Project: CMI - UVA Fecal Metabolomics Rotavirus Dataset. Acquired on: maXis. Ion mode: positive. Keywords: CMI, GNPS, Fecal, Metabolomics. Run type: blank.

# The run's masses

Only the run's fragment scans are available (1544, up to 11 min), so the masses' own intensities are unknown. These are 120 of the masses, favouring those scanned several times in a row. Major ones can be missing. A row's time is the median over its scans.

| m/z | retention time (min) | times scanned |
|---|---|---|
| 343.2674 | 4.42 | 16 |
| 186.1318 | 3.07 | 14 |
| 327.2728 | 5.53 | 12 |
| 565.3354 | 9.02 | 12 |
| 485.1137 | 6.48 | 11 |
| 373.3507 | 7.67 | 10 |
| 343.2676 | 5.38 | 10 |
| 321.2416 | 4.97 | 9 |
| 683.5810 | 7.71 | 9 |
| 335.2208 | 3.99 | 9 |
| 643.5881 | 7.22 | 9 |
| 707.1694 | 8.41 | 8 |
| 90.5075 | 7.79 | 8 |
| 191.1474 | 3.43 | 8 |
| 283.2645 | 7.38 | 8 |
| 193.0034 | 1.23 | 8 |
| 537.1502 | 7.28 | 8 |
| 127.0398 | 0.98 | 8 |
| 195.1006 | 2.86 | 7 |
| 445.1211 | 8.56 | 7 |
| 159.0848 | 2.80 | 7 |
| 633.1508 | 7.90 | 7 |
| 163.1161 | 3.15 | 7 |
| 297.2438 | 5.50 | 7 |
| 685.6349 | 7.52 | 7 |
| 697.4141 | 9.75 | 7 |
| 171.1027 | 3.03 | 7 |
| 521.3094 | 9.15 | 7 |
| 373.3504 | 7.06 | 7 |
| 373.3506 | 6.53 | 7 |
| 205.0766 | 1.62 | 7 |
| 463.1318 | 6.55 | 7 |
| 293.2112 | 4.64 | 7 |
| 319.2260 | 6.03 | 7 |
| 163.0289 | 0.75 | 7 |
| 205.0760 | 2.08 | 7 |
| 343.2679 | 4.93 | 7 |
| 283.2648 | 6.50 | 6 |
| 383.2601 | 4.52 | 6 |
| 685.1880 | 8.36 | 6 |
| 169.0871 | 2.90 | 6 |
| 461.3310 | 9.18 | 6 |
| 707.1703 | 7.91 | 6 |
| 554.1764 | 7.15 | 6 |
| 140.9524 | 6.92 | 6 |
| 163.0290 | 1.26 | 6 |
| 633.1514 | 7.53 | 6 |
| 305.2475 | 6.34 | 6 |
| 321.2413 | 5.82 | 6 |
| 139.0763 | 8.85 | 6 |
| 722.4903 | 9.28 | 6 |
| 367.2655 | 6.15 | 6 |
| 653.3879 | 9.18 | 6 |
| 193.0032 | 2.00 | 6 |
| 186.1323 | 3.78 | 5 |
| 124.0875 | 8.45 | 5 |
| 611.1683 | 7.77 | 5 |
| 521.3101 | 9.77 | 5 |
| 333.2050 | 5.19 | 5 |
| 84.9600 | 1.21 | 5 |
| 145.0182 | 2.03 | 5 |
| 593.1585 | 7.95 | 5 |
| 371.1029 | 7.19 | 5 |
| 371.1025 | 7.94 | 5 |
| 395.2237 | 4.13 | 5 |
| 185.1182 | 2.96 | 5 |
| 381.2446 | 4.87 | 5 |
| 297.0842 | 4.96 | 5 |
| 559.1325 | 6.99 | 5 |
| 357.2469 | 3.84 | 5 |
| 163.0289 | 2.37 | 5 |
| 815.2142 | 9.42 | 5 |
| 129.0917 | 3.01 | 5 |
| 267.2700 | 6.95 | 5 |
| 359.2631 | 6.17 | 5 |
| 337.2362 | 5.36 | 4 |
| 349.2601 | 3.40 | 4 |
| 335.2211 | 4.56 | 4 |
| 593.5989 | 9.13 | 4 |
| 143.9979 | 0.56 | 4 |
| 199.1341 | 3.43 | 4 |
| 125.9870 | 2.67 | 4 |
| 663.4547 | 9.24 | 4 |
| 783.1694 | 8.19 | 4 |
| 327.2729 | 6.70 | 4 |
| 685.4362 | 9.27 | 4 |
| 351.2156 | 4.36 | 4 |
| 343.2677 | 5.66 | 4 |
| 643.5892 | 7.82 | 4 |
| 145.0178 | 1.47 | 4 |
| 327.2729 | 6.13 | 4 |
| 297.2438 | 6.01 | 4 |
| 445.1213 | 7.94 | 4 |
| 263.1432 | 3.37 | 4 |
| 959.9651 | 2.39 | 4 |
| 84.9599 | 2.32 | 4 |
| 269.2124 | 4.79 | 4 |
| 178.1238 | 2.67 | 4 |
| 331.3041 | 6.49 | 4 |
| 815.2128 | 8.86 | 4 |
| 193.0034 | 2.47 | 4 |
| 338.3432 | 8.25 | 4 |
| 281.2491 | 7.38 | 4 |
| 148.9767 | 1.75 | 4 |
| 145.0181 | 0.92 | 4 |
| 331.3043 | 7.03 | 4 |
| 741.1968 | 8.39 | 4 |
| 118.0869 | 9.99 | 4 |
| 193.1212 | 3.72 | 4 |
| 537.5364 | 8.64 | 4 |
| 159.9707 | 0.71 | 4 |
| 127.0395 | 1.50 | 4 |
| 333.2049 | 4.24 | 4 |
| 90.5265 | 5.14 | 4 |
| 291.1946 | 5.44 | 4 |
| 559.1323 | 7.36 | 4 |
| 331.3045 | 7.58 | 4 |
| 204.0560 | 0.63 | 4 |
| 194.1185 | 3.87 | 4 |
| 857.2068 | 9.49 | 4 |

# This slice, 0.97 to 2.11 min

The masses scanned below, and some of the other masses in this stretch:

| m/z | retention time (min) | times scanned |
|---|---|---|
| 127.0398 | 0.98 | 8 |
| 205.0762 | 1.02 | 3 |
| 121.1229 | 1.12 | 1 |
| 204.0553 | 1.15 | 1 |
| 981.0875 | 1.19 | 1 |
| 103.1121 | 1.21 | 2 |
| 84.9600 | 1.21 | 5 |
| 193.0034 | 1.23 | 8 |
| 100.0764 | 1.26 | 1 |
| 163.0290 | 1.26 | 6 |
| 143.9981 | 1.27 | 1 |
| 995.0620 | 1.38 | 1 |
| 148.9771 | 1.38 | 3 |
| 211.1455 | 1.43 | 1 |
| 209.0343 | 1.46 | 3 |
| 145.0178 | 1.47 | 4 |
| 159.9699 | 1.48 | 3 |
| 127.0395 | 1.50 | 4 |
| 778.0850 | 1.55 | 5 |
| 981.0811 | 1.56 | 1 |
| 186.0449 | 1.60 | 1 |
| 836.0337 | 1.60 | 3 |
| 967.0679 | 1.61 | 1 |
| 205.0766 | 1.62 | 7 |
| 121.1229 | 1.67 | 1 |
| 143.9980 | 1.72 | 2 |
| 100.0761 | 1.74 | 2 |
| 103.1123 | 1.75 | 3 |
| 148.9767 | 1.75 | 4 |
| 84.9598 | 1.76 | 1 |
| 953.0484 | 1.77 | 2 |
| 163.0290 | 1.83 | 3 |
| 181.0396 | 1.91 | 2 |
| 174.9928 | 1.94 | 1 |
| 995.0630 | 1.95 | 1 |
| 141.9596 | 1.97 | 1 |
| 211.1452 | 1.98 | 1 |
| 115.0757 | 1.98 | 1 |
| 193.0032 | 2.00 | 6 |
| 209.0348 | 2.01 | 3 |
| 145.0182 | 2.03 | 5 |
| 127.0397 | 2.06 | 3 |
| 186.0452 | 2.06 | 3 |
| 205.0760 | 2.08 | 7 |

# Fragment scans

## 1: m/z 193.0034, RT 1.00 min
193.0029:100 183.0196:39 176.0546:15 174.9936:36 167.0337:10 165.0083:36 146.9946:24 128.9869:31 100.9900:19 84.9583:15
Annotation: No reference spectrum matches. No confident formula. Mass differences fit H2O to 174.9936, CO to 165.0083, CH2O2 + H2O to 128.9869.

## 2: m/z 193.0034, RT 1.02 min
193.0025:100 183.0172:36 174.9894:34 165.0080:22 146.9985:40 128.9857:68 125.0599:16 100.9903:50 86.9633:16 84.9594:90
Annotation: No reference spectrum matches. No confident formula. Mass differences fit CO to 165.0080, CH2O2 to 146.9985.

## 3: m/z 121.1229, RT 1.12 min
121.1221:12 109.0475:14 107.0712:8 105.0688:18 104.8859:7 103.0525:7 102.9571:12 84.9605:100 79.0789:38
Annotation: The ion is C6H17O2+. Another ion of the same compound would help confirm this. Much of the strong signal is not assigned to this ion.

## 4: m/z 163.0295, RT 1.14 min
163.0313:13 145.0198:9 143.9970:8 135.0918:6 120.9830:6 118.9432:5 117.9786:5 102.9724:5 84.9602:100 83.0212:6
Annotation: Reads as inorganic or metal-containing ion. (p = 0.80)

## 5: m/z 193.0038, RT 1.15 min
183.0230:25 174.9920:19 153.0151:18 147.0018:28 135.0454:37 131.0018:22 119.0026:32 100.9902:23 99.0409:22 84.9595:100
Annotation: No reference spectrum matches. No confident formula. Mass differences fit H2O to 174.9920, C2H2O3 to 119.0026.

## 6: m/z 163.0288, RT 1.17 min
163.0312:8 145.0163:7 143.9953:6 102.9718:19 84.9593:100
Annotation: Reads as inorganic or metal-containing ion. (p = 0.80)

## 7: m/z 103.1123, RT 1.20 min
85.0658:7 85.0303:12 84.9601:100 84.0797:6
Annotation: Ion C6H15O+, likely [M+H]+ of C6H14O; structure open. Much of the strong signal is not assigned to this ion.

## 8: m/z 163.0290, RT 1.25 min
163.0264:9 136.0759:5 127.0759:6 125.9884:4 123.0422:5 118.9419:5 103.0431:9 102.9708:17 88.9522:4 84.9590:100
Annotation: Reads as inorganic or metal-containing ion. (p = 0.80)

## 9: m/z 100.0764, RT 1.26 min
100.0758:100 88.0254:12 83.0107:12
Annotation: Ion formula probably C5H10NO+. This scan alone may not settle the call.

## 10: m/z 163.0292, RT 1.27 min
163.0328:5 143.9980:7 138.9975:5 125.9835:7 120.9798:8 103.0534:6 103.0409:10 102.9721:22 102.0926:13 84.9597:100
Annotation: Reads as inorganic or metal-containing ion. (p = 0.80)

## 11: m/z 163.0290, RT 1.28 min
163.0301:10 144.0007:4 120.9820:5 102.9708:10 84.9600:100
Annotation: Reads as inorganic or metal-containing ion. (p = 0.80)

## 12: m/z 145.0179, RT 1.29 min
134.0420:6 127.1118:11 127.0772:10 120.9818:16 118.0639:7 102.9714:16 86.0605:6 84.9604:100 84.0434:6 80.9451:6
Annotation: Reads as inorganic or metal-containing ion. (p = 0.80)

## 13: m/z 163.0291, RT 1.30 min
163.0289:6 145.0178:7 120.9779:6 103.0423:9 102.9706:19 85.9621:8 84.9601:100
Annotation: Reads as inorganic or metal-containing ion. (p = 0.80)

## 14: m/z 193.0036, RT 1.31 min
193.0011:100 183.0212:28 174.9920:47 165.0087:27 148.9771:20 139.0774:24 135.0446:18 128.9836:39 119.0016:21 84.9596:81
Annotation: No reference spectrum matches. No confident formula. Mass differences fit H2O to 174.9920, CO to 165.0087.

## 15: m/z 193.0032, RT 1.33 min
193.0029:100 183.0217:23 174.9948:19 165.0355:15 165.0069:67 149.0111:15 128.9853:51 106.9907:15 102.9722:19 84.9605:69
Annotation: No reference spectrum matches. No confident formula.

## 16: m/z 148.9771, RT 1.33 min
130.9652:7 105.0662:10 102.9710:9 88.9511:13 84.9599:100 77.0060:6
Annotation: Likely iron adduct ion: FeC2H7NO3+. (p = 0.96)

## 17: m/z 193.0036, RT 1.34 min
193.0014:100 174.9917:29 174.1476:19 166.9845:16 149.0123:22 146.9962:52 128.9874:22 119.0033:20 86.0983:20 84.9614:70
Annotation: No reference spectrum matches. No confident formula. Mass differences fit H2O to 174.9917, CH2O2 + H2O to 128.9874, C2H2O3 to 119.0033.

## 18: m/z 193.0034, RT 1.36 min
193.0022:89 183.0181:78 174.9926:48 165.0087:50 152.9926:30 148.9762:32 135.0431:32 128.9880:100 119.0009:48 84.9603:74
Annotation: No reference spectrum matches. No confident formula. Mass differences fit H2O to 174.9926, CO to 165.0087, CH2O2 + H2O to 128.9880.

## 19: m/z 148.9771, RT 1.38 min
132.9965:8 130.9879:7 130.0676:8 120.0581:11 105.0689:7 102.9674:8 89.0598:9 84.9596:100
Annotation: Likely iron adduct ion: FeC2H7NO3+. (p = 0.96)

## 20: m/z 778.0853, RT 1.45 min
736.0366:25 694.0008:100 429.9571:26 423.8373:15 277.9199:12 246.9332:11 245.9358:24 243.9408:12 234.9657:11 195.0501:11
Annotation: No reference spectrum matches. No confident formula. Mass differences fit C3H6 to 736.0366.

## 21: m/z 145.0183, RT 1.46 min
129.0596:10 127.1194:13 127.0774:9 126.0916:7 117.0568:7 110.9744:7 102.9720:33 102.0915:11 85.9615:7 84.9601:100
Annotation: Reads as inorganic or metal-containing ion. (p = 0.80)

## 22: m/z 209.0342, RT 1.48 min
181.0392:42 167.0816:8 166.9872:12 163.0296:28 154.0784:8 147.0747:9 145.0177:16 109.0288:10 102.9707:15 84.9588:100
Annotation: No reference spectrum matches. No confident formula. Mass differences fit CO to 181.0392, C3H6 to 166.9872, CH2O2 to 163.0296, CH2O2 + H2O to 145.0177.

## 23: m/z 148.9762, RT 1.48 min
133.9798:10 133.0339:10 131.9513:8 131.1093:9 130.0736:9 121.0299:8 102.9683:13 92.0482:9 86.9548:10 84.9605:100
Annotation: Likely calcium adduct ion: CaC2H5O5+. (p = 0.74)

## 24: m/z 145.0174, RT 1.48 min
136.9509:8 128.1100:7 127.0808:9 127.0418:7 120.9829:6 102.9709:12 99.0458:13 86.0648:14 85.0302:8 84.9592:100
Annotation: Reads as inorganic or metal-containing ion. (p = 0.80)

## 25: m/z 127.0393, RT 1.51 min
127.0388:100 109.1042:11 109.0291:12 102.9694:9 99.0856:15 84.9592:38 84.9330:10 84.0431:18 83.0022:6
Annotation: Ion formula probably C6H7O3+.

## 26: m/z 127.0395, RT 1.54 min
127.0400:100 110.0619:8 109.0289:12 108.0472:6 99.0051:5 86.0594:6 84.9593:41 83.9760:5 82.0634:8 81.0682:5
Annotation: The ion is C6H7O3+.

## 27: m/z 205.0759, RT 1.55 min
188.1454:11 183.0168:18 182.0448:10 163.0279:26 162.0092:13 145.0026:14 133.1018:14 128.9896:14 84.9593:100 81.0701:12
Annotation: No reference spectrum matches. No confident formula. Mass differences fit C3H6 to 163.0279. Low-mass fragments fit 81.0701 C6H9+.

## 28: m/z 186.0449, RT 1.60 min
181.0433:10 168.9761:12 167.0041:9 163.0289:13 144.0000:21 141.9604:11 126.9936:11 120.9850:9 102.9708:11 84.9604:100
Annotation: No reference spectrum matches. No confident formula.

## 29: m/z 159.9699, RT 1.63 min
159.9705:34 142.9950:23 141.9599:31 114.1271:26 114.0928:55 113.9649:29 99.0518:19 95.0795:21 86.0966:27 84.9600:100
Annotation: Ion formula probably C4H2NO4S+. This scan alone may not settle the call. Much of the strong signal is not assigned to this ion.

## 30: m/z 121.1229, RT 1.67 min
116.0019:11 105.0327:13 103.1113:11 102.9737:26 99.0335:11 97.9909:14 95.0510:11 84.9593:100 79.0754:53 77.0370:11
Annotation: The ion is C6H17O2+. Another ion of the same compound would help confirm this. Much of the strong signal is not assigned to this ion.

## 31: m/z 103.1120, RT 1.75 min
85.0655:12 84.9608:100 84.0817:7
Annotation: Ion C6H15O+, likely [M+H]+ of C6H14O; structure open.

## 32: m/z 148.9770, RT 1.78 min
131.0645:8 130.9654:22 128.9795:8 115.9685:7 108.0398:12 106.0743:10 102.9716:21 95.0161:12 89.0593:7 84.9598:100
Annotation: Likely iron adduct ion: FeC2H7NO3+. (p = 0.96)

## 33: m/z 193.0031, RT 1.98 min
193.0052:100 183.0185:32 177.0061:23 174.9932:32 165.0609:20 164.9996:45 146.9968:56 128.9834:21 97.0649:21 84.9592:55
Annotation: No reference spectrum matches. No confident formula. Mass differences fit H2O to 174.9932, CH2O2 to 146.9968.

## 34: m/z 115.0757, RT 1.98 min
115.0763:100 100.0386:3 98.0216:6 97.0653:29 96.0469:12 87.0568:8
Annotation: Ion C6H11O2+, likely [M+H]+ of C6H10O2; structure open.

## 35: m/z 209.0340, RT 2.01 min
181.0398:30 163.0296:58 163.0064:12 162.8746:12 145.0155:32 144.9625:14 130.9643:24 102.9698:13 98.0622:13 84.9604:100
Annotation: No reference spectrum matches. No confident formula. Mass differences fit CO to 181.0398.

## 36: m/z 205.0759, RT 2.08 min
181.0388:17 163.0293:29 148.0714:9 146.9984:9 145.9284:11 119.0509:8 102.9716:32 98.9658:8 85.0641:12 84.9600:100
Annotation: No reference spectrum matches. No confident formula. Mass differences fit C3H6 to 163.0293.

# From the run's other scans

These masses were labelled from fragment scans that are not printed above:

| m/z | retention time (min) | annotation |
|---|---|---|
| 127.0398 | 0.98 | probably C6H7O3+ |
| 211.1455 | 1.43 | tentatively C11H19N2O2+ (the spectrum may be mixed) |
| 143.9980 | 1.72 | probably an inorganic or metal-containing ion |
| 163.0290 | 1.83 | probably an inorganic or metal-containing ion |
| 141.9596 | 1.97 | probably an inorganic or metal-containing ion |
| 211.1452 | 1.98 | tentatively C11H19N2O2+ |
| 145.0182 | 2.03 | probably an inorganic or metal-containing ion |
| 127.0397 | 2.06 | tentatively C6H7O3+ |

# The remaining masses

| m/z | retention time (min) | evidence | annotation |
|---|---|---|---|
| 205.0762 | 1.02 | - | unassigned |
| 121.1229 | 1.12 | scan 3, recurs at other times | probably C6H17O2+ (the spectrum may be mixed) (perhaps background, or a peak's tail) |
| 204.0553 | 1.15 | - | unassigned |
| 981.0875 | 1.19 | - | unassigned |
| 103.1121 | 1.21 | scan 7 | probably C6H14O [M+H]+ (the spectrum may be mixed) |
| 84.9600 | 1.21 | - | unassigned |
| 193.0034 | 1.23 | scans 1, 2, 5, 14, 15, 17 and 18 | unassigned |
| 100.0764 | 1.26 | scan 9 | tentatively C5H10NO+ |
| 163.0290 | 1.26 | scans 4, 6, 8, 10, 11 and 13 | probably an inorganic or metal-containing ion |
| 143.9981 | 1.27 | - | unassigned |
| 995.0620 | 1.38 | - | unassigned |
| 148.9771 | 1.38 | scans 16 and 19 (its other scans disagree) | probably an iron adduct ion |
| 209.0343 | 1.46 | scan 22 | unassigned |
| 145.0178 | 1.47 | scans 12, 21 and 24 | probably an inorganic or metal-containing ion |
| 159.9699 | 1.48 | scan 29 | tentatively C4H2NO4S+ (the spectrum may be mixed) |
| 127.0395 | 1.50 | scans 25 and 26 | tentatively C6H7O3+ |
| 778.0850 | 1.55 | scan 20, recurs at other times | unassigned (perhaps background, or a peak's tail) |
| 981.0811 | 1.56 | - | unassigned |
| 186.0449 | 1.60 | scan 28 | unassigned |
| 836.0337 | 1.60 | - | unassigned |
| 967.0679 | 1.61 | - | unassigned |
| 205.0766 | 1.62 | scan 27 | unassigned |
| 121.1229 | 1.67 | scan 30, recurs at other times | probably C6H17O2+ (the spectrum may be mixed) (perhaps background, or a peak's tail) |
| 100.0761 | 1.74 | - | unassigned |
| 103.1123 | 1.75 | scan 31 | probably C6H14O [M+H]+ |
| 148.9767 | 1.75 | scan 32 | probably an iron adduct ion |
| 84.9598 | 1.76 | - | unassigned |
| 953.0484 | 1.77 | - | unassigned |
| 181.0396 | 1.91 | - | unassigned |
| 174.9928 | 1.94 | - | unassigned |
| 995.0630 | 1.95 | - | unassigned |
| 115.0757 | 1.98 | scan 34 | probably C6H10O2 [M+H]+ |
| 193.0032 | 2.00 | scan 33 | unassigned |
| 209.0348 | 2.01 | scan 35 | unassigned |
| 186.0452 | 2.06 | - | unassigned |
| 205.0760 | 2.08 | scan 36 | unassigned |